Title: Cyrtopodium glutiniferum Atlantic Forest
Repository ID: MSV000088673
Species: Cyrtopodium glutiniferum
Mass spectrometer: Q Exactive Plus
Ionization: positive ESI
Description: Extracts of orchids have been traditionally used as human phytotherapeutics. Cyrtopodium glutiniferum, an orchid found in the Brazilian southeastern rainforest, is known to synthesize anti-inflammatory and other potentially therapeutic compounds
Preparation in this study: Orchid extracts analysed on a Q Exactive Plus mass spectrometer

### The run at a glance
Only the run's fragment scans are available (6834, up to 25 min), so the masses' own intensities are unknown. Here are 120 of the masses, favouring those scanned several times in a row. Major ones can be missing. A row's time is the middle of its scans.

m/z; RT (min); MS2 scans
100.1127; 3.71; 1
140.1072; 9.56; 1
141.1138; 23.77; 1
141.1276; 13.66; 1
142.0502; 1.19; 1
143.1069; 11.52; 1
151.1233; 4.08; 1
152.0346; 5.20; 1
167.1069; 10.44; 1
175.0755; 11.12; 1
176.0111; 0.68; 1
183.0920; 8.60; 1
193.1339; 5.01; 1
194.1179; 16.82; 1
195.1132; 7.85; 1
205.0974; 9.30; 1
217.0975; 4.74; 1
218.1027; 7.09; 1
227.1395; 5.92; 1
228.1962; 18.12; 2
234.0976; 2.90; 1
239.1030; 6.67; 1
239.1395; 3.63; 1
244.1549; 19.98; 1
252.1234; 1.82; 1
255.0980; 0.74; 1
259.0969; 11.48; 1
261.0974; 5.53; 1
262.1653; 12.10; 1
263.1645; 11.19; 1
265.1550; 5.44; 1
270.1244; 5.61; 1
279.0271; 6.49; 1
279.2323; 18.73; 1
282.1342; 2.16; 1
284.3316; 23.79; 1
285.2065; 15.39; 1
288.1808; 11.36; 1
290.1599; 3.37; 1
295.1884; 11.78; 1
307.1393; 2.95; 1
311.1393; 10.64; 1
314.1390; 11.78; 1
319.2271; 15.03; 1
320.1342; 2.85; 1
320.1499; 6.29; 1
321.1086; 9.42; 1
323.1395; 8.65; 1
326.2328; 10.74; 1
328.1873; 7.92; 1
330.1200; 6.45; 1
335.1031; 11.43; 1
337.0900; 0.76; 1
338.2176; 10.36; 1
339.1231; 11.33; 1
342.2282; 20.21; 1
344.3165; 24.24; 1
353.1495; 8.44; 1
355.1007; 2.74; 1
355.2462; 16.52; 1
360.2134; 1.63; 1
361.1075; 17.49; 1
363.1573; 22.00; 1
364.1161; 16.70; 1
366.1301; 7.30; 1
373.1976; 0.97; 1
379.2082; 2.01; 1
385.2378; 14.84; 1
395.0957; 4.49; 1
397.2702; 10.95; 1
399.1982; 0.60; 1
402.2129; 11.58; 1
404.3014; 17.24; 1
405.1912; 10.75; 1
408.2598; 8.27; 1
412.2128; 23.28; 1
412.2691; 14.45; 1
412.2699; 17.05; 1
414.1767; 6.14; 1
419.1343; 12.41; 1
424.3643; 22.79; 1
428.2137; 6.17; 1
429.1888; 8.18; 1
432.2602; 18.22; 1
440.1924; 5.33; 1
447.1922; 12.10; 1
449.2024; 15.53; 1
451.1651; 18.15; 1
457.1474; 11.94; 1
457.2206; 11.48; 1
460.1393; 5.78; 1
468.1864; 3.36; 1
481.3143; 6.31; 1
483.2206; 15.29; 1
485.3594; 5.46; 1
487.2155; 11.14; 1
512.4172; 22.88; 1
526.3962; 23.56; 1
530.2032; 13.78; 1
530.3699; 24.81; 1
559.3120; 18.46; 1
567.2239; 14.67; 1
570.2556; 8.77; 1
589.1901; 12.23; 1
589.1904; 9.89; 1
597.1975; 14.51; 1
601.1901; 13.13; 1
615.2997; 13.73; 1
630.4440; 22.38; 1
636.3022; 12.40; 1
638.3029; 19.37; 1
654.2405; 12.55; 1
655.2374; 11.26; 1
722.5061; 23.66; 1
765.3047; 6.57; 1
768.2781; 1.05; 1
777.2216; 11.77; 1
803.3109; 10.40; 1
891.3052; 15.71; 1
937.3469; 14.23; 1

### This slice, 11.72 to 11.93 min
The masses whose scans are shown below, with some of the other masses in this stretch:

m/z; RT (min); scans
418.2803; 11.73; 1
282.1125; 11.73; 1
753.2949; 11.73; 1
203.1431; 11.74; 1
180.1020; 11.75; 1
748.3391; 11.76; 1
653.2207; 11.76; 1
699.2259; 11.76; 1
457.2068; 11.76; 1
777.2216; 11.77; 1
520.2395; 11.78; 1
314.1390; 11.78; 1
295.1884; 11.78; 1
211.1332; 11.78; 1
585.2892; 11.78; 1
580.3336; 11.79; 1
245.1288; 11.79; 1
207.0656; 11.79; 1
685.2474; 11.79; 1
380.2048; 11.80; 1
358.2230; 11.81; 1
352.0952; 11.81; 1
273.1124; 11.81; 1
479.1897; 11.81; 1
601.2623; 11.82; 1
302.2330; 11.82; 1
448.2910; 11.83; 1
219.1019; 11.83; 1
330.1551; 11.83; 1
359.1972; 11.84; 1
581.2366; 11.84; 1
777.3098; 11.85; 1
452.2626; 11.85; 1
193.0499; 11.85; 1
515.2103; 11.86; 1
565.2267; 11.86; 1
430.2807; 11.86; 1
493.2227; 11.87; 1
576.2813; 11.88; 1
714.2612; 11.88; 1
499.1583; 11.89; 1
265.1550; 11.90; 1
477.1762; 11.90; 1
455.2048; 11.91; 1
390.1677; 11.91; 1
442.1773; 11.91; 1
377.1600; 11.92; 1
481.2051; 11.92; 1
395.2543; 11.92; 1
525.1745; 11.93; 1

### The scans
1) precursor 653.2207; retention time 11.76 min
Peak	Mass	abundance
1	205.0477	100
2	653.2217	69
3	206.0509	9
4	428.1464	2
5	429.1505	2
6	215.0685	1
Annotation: C32H38NaO13+; most likely C32H38O13 as [M+Na]+. No structure assigned. (p = 0.97).
Peak formulas, by exact mass:
- 653.2217 = C32H38NaO13+ precursor
- 205.0477 = C9H10NaO4+

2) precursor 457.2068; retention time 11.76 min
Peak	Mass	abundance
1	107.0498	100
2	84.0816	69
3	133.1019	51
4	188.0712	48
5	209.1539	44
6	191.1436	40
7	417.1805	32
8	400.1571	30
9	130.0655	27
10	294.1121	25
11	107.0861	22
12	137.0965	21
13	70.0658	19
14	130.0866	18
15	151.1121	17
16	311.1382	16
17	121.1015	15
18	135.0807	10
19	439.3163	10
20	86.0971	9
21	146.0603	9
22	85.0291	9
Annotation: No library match. Formula: undetermined. Mass differences fit C12H20O10 to 133.1019. Fragments with one fitting formula: 151.1121 C10H15O+, 137.0965 C9H13O+, 135.0807 C9H11O+, 133.1019 C10H13+, 130.0866 C6H12NO2+, 130.0655 C9H8N+, 121.1015 C9H13+, 107.0861 C8H11+, 107.0498 C7H7O+, 86.0971 C5H12N+, 85.0291 C4H5O2+, 84.0816 C5H10N+, 70.0658 C4H8N+.

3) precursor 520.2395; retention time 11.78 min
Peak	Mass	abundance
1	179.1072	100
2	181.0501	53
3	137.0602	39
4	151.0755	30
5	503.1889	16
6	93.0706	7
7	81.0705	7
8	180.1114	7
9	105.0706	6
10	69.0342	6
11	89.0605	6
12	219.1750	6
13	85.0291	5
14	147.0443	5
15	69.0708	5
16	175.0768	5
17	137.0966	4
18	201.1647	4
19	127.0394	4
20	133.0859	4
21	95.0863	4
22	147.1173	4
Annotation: C23H38NO12+; most likely C23H34O12 as [M+NH4]+. No structure assigned. (p = 0.93).
Peak formulas, by exact mass:
- 219.1750 = C15H23O+
- 201.1647 = C15H21+
- 181.0501 = C9H9O4+
- 179.1072 = C11H15O2+
- 175.0768 = C11H11O2+
- 151.0755 = C9H11O2+
- 147.1173 = C11H15+
- 147.0443 = C9H7O2+
- 137.0966 = C9H13O+
- 137.0602 = C8H9O2+
- 133.0859 = C6H13O3+
- 127.0394 = C6H7O3+
- 105.0706 = C8H9+
- 95.0863 = C7H11+
- 93.0706 = C7H9+
- 89.0605 = C4H9O2+
- 85.0291 = C4H5O2+
- 81.0705 = C6H9+
- 69.0708 = C5H9+
- 69.0342 = C4H5O+

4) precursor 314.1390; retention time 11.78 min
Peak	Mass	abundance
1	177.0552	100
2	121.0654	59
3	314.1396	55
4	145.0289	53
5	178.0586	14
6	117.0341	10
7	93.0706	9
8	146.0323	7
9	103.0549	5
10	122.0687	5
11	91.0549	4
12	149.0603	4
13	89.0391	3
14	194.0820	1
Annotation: [M+H]+, C18H19NO4, COc1cc(C=CC(=O)NCCc2ccc(O)cc2)ccc1O, feruloyltyramine [level 2]. (Benzenoids > Phenols).
Peak formulas, by exact mass:
- 314.1396 = C18H20NO4+ precursor
- 194.0820 = C10H12NO3+ (*NC(=O)C=Cc1ccc(O)c(OC)c1)
- 177.0552 = C10H9O3+ feruloyl acylium
- 149.0603 = C9H9O2+ (*C=Cc1ccc(O)c(OC)c1)
- 145.0289 = C9H5O2+
- 121.0654 = C8H9O+ (*CCc1ccc(O)cc1)
- 117.0341 = C8H5O+
- 103.0549 = C8H7+
- 93.0706 = C7H9+
- 91.0549 = C7H7+ benzyl/tropylium
- 89.0391 = C7H5+

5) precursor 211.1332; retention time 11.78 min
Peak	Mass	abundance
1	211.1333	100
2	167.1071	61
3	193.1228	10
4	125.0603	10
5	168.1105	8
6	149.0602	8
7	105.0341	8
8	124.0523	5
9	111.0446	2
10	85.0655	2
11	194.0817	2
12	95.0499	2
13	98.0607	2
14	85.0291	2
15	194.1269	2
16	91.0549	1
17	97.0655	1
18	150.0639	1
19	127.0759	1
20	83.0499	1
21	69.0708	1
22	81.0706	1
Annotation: Composition C12H19O3+; not identified further. (p = 1.00).
Peak formulas, by exact mass:
- 211.1333 = C12H19O3+ precursor
- 193.1228 = C12H17O2+ (H2O lost)
- 167.1071 = C10H15O2+ (C2H4O lost)
- 149.0602 = C9H9O2+
- 125.0603 = C7H9O2+ (C5H10O lost)
- 105.0341 = C7H5O+

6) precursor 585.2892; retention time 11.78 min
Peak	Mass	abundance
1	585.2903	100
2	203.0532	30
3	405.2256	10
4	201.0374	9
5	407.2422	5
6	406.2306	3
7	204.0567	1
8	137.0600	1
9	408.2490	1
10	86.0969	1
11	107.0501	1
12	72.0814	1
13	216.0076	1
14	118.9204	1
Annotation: C27H46NaO12+; most likely C27H46O12 as [M+Na]+. No structure assigned. (p = 0.97). Class: Prenol lipids.
Peak formulas, by exact mass:
- 585.2903 = C27H46NaO12+ precursor
- 407.2422 = C21H36NaO6+
- 405.2256 = C21H34NaO6+
- 203.0532 = C6H12NaO6+
- 201.0374 = C6H10NaO6+
- 137.0600 = C8H9O2+

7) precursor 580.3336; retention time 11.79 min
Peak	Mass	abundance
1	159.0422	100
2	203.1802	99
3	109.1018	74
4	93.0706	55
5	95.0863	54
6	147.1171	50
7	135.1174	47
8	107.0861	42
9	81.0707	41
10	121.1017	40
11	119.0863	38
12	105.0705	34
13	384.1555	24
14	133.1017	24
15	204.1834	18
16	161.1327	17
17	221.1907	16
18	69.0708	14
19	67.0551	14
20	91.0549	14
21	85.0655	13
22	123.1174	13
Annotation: Elutes with scan 6, and the two masses fit one molecule, C27H46O12, as [M+Na]+ there and [M+NH4]+ here. The ion is then C27H50NO12+.
Peak formulas, by exact mass:
- 221.1907 = C15H25O+
- 203.1802 = C15H23+
- 161.1327 = C12H17+
- 147.1171 = C11H15+
- 135.1174 = C10H15+
- 133.1017 = C10H13+
- 123.1174 = C9H15+
- 121.1017 = C9H13+
- 119.0863 = C9H11+
- 109.1018 = C8H13+
- 107.0861 = C8H11+
- 105.0705 = C8H9+
- 95.0863 = C7H11+
- 93.0706 = C7H9+
- 91.0549 = C7H7+
- 85.0655 = C5H9O+
- 81.0707 = C6H9+
- 69.0708 = C5H9+
- 67.0551 = C5H7+

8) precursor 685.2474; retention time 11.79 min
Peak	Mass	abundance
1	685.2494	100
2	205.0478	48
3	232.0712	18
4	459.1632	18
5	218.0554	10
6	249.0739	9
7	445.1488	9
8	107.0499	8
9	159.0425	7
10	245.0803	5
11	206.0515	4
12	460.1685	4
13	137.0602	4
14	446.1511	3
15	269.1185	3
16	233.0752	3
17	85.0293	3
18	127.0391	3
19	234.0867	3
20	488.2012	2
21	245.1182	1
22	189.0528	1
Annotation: C33H42NaO14+; most likely C33H42O14 as [M+Na]+. No structure assigned. (p = 0.98).
Peak formulas, by exact mass:
- 685.2494 = C33H42NaO14+ precursor
- 445.1488 = C21H26NaO9+
- 269.1185 = C17H17O3+
- 249.0739 = C11H14NaO5+
- 245.0803 = C12H14NaO4+
- 232.0712 = C11H13NaO4+•
- 218.0554 = C10H11NaO4+•
- 205.0478 = C9H10NaO4+
- 159.0425 = C8H8NaO2+
- 137.0602 = C8H9O2+
- 127.0391 = C6H7O3+
- 107.0499 = C7H7O+
- 85.0293 = C4H5O2+

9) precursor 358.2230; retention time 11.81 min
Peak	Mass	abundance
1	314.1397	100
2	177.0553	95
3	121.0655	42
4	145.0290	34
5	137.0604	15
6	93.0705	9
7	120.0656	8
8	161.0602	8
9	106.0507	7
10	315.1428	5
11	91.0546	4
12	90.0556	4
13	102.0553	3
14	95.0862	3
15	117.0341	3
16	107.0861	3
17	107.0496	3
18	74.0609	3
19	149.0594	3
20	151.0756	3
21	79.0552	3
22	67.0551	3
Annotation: Composition C18H32NO6+; not identified further. (p = 0.94).
Peak formulas, by exact mass:
- 177.0553 = C10H9O3+
- 161.0602 = C10H9O2+
- 145.0290 = C9H5O2+
- 137.0604 = C8H9O2+
- 121.0655 = C8H9O+
- 120.0656 = C4H10NO3+
- 106.0507 = C3H8NO3+
- 93.0705 = C7H9+

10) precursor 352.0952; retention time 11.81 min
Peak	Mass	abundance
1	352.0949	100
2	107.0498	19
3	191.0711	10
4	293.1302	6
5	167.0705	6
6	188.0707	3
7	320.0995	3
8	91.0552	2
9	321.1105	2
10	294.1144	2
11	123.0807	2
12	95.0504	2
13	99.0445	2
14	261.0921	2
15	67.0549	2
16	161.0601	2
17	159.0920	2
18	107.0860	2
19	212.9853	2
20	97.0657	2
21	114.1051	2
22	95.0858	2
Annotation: Comes out with scan 4, and together they fit one molecule, C18H19NO4, as [M+H]+ there and [M+K]+ here. So this ion is probably C18H19KNO4+.
Peak formulas, by exact mass:
- 352.0949 = C18H19KNO4+ precursor
- 294.1144 = C18H16NO3+
- 261.0921 = C18H13O2+
- 191.0711 = C11H11O3+
- 188.0707 = C11H10NO2+
- 167.0705 = C9H11O3+
- 161.0601 = C10H9O2+
- 123.0807 = C8H11O+
- 107.0860 = C8H11+
- 107.0498 = C7H7O+
- 99.0445 = C5H7O2+
- 97.0657 = C6H9O+
- 95.0858 = C7H11+
- 95.0504 = C6H7O+
- 91.0552 = C7H7+
- 67.0549 = C5H7+

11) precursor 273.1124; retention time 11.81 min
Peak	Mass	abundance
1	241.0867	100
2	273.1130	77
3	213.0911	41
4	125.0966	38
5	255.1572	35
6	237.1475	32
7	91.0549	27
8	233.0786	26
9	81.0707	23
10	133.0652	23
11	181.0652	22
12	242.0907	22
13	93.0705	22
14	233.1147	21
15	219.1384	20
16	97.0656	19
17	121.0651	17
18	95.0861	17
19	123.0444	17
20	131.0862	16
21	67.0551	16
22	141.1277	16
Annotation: Composition C16H17O4+; not identified further. (p = 1.00).
Peak formulas, by exact mass:
- 273.1130 = C16H17O4+ precursor
- 241.0867 = C15H13O3+ (CH4O lost)
- 213.0911 = C14H13O2+ (C2H4O2 lost)
- 181.0652 = C13H9O+ (C3H8O3 lost)
- 133.0652 = C9H9O+
- 131.0862 = C10H11+
- 125.0966 = C8H13O+
- 123.0444 = C7H7O2+
- 121.0651 = C8H9O+
- 97.0656 = C6H9O+
- 95.0861 = C7H11+
- 93.0705 = C7H9+
- 91.0549 = C7H7+
- 81.0707 = C6H9+
- 67.0551 = C5H7+

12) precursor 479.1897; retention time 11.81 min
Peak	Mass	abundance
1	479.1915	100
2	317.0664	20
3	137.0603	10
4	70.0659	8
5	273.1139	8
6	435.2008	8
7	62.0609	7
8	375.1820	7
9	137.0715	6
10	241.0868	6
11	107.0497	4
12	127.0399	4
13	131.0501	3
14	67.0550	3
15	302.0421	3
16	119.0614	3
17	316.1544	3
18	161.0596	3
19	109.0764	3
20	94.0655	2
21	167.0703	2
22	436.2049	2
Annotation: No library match. Formula: undetermined. Mass differences fit CO2 to 435.2008. Fragments with one fitting formula: 137.0715 C7H9N2O+, 137.0603 C8H9O2+, 127.0399 C6H7O3+, 119.0614 C7H7N2+, 109.0764 C6H9N2+, 107.0497 C7H7O+, 94.0655 C6H8N+, 70.0659 C4H8N+, 67.0550 C5H7+.

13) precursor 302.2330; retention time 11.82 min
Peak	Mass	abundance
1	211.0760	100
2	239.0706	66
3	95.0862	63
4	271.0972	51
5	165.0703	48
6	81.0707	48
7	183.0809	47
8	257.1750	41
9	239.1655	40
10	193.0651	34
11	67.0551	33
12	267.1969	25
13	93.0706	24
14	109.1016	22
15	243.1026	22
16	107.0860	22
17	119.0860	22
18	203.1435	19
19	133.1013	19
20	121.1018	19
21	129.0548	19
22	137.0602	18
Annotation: Best ion formula, uncertain: C16H32NO4+. (p = 0.59).
Peak formulas, by exact mass:
- 267.1969 = C16H27O3+ (H2O + NH3 lost)
- 239.1655 = C14H23O3+
- 203.1435 = C14H19O+
- 137.0602 = C8H9O2+
- 133.1013 = C10H13+
- 129.0548 = C6H9O3+
- 121.1018 = C9H13+
- 119.0860 = C9H11+
- 109.1016 = C8H13+
- 107.0860 = C8H11+
- 95.0862 = C7H11+
- 93.0706 = C7H9+
- 81.0707 = C6H9+
- 67.0551 = C5H7+

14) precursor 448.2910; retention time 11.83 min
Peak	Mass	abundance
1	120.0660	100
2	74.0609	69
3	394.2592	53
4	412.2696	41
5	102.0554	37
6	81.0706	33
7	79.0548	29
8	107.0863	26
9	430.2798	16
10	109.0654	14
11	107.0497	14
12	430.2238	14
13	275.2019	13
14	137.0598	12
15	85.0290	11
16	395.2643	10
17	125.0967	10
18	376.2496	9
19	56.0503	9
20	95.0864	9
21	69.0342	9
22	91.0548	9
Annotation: C22H42NO8+; most likely C22H41NO8 as [M+H]+. No structure assigned. (p = 0.80).
Peak formulas, by exact mass:
- 376.2496 = C22H34NO4+
- 137.0598 = C8H9O2+
- 125.0967 = C8H13O+
- 120.0660 = C4H10NO3+
- 109.0654 = C7H9O+
- 107.0863 = C8H11+
- 107.0497 = C7H7O+
- 102.0554 = C4H8NO2+
- 95.0864 = C7H11+
- 91.0548 = C7H7+
- 85.0290 = C4H5O2+
- 81.0706 = C6H9+
- 79.0548 = C6H7+
- 74.0609 = C3H8NO+
- 69.0342 = C4H5O+
- 56.0503 = C3H6N+

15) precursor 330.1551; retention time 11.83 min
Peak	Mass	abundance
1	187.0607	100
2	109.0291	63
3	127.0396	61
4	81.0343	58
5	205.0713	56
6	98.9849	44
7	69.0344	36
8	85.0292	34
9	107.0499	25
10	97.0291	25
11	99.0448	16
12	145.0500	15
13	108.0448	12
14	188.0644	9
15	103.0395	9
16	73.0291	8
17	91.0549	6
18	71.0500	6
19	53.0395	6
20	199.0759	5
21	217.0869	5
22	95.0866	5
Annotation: C15H24NO7+; most likely C15H20O7 as [M+NH4]+. No structure assigned. (p = 0.99).
Peak formulas, by exact mass:
- 217.0869 = C13H13O3+
- 205.0713 = C8H13O6+
- 199.0759 = C13H11O2+
- 187.0607 = C8H11O5+
- 145.0500 = C6H9O4+
- 127.0396 = C6H7O3+
- 109.0291 = C6H5O2+
- 107.0499 = C7H7O+
- 103.0395 = C4H7O3+
- 99.0448 = C5H7O2+
- 97.0291 = C5H5O2+
- 95.0866 = C7H11+
- 91.0549 = C7H7+
- 85.0292 = C4H5O2+
- 81.0343 = C5H5O+
- 73.0291 = C3H5O2+
- 71.0500 = C4H7O+
- 69.0344 = C4H5O+
- 53.0395 = C4H5+

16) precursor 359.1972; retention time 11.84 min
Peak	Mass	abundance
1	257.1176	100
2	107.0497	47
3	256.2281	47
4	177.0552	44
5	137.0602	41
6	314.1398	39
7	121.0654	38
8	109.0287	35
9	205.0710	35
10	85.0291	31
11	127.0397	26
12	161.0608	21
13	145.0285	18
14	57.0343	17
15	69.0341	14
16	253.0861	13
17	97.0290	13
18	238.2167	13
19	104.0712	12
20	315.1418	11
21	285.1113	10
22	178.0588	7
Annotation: C20H27N2O4+; most likely C20H23NO4 as [M+NH4]+. No structure assigned. A better scan would help confirm this. (p = 0.79).
Peak formulas, by exact mass:
- 314.1398 = C18H20NO4+ (C2H7N lost)
- 257.1176 = C16H17O3+
- 177.0552 = C10H9O3+
- 161.0608 = C10H9O2+
- 145.0285 = C9H5O2+
- 137.0602 = C8H9O2+
- 127.0397 = C6H7O3+
- 121.0654 = C8H9O+
- 109.0287 = C6H5O2+
- 107.0497 = C7H7O+
- 104.0712 = C4H10NO2+
- 97.0290 = C5H5O2+
- 85.0291 = C4H5O2+
- 69.0341 = C4H5O+
- 57.0343 = C3H5O+

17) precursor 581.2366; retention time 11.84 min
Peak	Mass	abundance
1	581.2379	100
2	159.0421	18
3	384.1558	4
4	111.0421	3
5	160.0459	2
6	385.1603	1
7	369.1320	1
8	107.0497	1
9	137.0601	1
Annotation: Tentatively COc1cc(CC(CO)C(CO)Cc2ccc(OC(CO)C(O)c3ccc(O)c(OC)c3)c(OC)c2)ccc1O (C30H38O10, [M+Na]+). (p = 0.52). Class: Dibenzylbutane lignans.
Peak formulas, by exact mass:
- 581.2379 = C30H38NaO10+ precursor
- 384.1558 = C20H25NaO6+•
- 369.1320 = C19H22NaO6+
- 159.0421 = C8H8NaO2+
- 111.0421 = C4H8NaO2+
Structure candidates for C30H38O10 [M+Na]+, most likely first:
- 0.52 COc1cc(CC(CO)C(CO)Cc2ccc(OC(CO)C(O)c3ccc(O)c(OC)c3)c(OC)c2)ccc1O
- 0.48 none of these

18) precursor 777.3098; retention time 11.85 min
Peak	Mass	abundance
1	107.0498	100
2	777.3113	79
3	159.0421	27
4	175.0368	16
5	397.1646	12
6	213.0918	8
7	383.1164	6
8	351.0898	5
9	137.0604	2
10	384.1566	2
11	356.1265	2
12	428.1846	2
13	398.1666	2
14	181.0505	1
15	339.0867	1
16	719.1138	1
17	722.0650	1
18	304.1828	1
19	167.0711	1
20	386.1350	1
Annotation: Best ion formula, uncertain: C40H50NaO14+. (p = 0.59).
Peak formulas, by exact mass:
- 777.3113 = C40H50NaO14+ precursor
- 397.1646 = C21H26NaO6+
- 213.0918 = C14H13O2+
- 175.0368 = C8H8NaO3+
- 159.0421 = C8H8NaO2+
- 107.0498 = C7H7O+
Structure candidates for C40H50O14 [M+Na]+, most likely first:
- 0.06 COc1cc(C(O)C(CO)Oc2ccc(CC(CO)C(CO)Cc3ccc(OC(CO)C(O)c4ccc(O)c(OC)c4)c(OC)c3)cc2OC)ccc1O
- 0.05 COc1cc(CC(CO)C(CO)Cc2ccc(OC(CO)C(O)c3ccc(OC(CO)C(O)c4ccc(O)c(OC)c4)c(OC)c3)c(OC)c2)ccc1O (in silico)
- 0.04 COc1cc(CC(O)(CO)C(CO)Cc2ccc(O)c(OCOc3ccc(CC(CO)C(O)(CO)Cc4ccc(O)c(OC)c4)cc3OC)c2)ccc1O
- 0.85 none of these

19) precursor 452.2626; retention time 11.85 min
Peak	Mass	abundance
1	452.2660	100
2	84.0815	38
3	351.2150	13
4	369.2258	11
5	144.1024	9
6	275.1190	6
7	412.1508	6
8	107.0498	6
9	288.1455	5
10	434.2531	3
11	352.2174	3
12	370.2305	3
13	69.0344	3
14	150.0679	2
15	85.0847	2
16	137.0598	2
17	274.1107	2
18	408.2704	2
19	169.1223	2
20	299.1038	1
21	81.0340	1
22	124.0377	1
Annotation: Composition C22H39NNaO7+; not identified further. This ion alone may not settle the call. (p = 0.98).
Peak formulas, by exact mass:
- 452.2660 = C22H39NNaO7+ precursor
- 434.2531 = C22H37NNaO6+ (H2O lost)
- 369.2258 = C18H34NaO6+ (C4H5NO lost)
- 351.2150 = C18H32NaO5+
- 288.1455 = C13H22NO6+
- 169.1223 = C10H17O2+
- 144.1024 = C7H14NO2+
- 137.0598 = C8H9O2+
- 107.0498 = C7H7O+
- 84.0815 = C5H10N+
- 69.0344 = C4H5O+

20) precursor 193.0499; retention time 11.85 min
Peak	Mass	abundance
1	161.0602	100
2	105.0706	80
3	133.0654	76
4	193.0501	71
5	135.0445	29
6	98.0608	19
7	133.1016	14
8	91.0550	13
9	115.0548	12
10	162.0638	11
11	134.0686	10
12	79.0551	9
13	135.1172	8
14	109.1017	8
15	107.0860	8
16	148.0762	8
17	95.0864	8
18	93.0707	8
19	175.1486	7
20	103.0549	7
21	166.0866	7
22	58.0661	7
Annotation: Composition C10H9O4+; not identified further. (p = 0.94).
Peak formulas, by exact mass:
- 193.0501 = C10H9O4+ precursor
- 135.0445 = C8H7O2+ (C2H2O2 lost)
- 115.0548 = C9H7+ (CH2O4 lost)
- 105.0706 = C8H9+ (C2O4 lost)
- 103.0549 = C8H7+ (C2H2O4 lost)
- 93.0707 = C7H9+ (C3O4 lost)
- 91.0550 = C7H7+
- 79.0551 = C6H7+

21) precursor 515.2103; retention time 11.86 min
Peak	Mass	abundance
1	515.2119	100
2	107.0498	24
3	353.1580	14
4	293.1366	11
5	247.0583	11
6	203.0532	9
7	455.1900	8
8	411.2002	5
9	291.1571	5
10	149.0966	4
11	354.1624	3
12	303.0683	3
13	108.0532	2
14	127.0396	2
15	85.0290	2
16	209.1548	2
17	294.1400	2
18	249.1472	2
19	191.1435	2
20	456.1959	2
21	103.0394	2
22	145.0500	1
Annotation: C22H36NaO12+; most likely C22H36O12 as [M+Na]+. No structure assigned. (p = 0.99).
Peak formulas, by exact mass:
- 515.2119 = C22H36NaO12+ precursor
- 455.1900 = C20H32NaO10+ (C2H4O2 lost)
- 411.2002 = C19H32NaO8+
- 353.1580 = C16H26NaO7+
- 293.1366 = C14H22NaO5+
- 249.1472 = C13H22NaO3+
- 247.0583 = C11H12NaO5+
- 209.1548 = C13H21O2+
- 203.0532 = C6H12NaO6+
- 191.1435 = C13H19O+
- 149.0966 = C10H13O+
- 127.0396 = C6H7O3+
- 107.0498 = C7H7O+
- 103.0394 = C4H7O3+
- 85.0290 = C4H5O2+

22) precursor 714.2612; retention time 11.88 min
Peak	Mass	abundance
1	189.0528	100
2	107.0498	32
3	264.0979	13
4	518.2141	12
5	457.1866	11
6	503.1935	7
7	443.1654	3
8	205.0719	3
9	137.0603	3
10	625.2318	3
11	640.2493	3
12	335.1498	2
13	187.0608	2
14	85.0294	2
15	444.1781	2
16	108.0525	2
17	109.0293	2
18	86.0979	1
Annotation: Composition C32H44NO17+; not identified further. A better scan would help confirm this.

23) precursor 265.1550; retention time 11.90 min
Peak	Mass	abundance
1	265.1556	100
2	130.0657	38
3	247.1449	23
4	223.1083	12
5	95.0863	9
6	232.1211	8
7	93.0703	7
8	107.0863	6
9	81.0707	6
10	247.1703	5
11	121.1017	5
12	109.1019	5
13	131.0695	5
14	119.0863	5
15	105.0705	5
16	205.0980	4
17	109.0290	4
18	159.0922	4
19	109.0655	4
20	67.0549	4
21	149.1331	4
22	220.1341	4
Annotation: Composition C14H21N2O3+; not identified further. (p = 0.98).
Peak formulas, by exact mass:
- 265.1556 = C14H21N2O3+ precursor
- 247.1449 = C14H19N2O2+ (H2O lost)
- 232.1211 = C13H16N2O2+•
- 223.1083 = C11H15N2O3+ (C3H6 lost)
- 220.1341 = C13H18NO2+ (CH3NO lost)
- 205.0980 = C11H13N2O2+ (C3H8O lost)
- 159.0922 = C10H11N2+
- 149.1331 = C11H17+
- 130.0657 = C9H8N+
- 121.1017 = C9H13+
- 119.0863 = C9H11+
- 109.1019 = C8H13+
- 109.0655 = C7H9O+
- 109.0290 = C6H5O2+
- 107.0863 = C8H11+
- 105.0705 = C8H9+
- 95.0863 = C7H11+
- 93.0703 = C7H9+
- 81.0707 = C6H9+
- 67.0549 = C5H7+

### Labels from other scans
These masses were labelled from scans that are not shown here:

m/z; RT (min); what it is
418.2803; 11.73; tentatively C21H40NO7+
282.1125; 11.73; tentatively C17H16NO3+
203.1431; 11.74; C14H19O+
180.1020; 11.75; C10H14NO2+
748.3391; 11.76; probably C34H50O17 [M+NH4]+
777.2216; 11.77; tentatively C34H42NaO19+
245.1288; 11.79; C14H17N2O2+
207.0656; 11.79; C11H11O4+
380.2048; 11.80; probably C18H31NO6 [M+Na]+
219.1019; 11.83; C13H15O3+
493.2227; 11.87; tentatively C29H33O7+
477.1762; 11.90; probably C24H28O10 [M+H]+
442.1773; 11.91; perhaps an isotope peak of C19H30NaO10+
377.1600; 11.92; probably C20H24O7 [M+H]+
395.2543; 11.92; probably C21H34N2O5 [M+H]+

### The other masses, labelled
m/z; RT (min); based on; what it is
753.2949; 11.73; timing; probably [M+Na]+ of the molecule that gives 748.3391 (C34H50O17)
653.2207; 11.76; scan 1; probably C32H38O13 [M+Na]+
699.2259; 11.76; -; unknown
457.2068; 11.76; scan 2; unknown
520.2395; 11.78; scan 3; probably C23H34O12 [M+NH4]+
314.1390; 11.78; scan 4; putatively feruloyltyramine, C18H19NO4 [M+H]+
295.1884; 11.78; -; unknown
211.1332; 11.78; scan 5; C12H19O3+
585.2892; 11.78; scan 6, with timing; probably [M+Na]+ of the molecule that gives 580.3336 (C27H46O12)
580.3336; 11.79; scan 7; probably C27H46O12 [M+NH4]+
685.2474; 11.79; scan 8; probably C33H42O14 [M+Na]+
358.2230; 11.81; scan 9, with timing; probably [M+H]+ of the molecule that gives 380.2048 (C18H31NO6)
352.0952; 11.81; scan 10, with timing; probably [M+K]+ of the molecule that gives 314.1390 (putatively feruloyltyramine)
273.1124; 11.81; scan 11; C16H17O4+
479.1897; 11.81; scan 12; unknown
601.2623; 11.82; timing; probably [M+K]+ of the molecule that gives 580.3336 (C27H46O12)
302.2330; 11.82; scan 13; tentatively C16H32NO4+
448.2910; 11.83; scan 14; probably C22H41NO8 [M+H]+
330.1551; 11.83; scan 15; probably C15H20O7 [M+NH4]+
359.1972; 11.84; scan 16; probably C20H23NO4 [M+NH4]+
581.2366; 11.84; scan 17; tentatively COc1cc(CC(CO)C(CO)Cc2ccc(OC(CO)C(O)c3ccc(O)c(OC)c3)c(OC)c2)ccc1O, C30H38O10 [M+Na]+
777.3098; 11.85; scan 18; tentatively C40H50NaO14+
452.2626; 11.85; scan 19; probably C22H39NNaO7+
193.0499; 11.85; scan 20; C10H9O4+
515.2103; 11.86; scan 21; probably C22H36O12 [M+Na]+
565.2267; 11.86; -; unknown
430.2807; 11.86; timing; probably [M+H-H2O]+ of the molecule that gives 448.2910 (C22H41NO8)
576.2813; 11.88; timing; probably [M+NH4]+ of the molecule that gives 581.2366 (C30H38O10)
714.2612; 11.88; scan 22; probably C32H44NO17+
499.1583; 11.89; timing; probably [M+Na]+ of the molecule that gives 477.1762 (C24H28O10)
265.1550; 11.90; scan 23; C14H21N2O3+
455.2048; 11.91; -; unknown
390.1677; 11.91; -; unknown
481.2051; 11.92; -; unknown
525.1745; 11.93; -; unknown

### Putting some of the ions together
- At 11.76 min, 2 masses probably come from one molecule, C34H50O17: 748.3391 [M+NH4]+ and 753.2949 [M+Na]+.
- At 11.78 min, 2 masses probably come from one molecule, putatively feruloyltyramine (C18H19NO4): 314.1390 [M+H]+ and 352.0952 [M+K]+.
- At 11.79 min, 3 masses probably come from one molecule, C27H46O12: 580.3336 [M+NH4]+, 585.2892 [M+Na]+ and 601.2623 [M+K]+.
- At 11.80 min, 2 masses probably come from one molecule, C18H31NO6: 380.2048 [M+Na]+ and 358.2230 [M+H]+.
- At 11.83 min, 2 masses probably come from one molecule, C22H41NO8: 448.2910 [M+H]+ and 430.2807 [M+H-H2O]+.
- At 11.84 min, 2 masses probably come from one molecule, tentatively COc1cc(CC(CO)C(CO)Cc2ccc(OC(CO)C(O)c3ccc(O)c(OC)c3)c(OC)c2)ccc1O (C30H38O10): 581.2366 [M+Na]+ and 576.2813 [M+NH4]+.
- At 11.90 min, 2 masses probably come from one molecule, C24H28O10: 477.1762 [M+H]+ and 499.1583 [M+Na]+.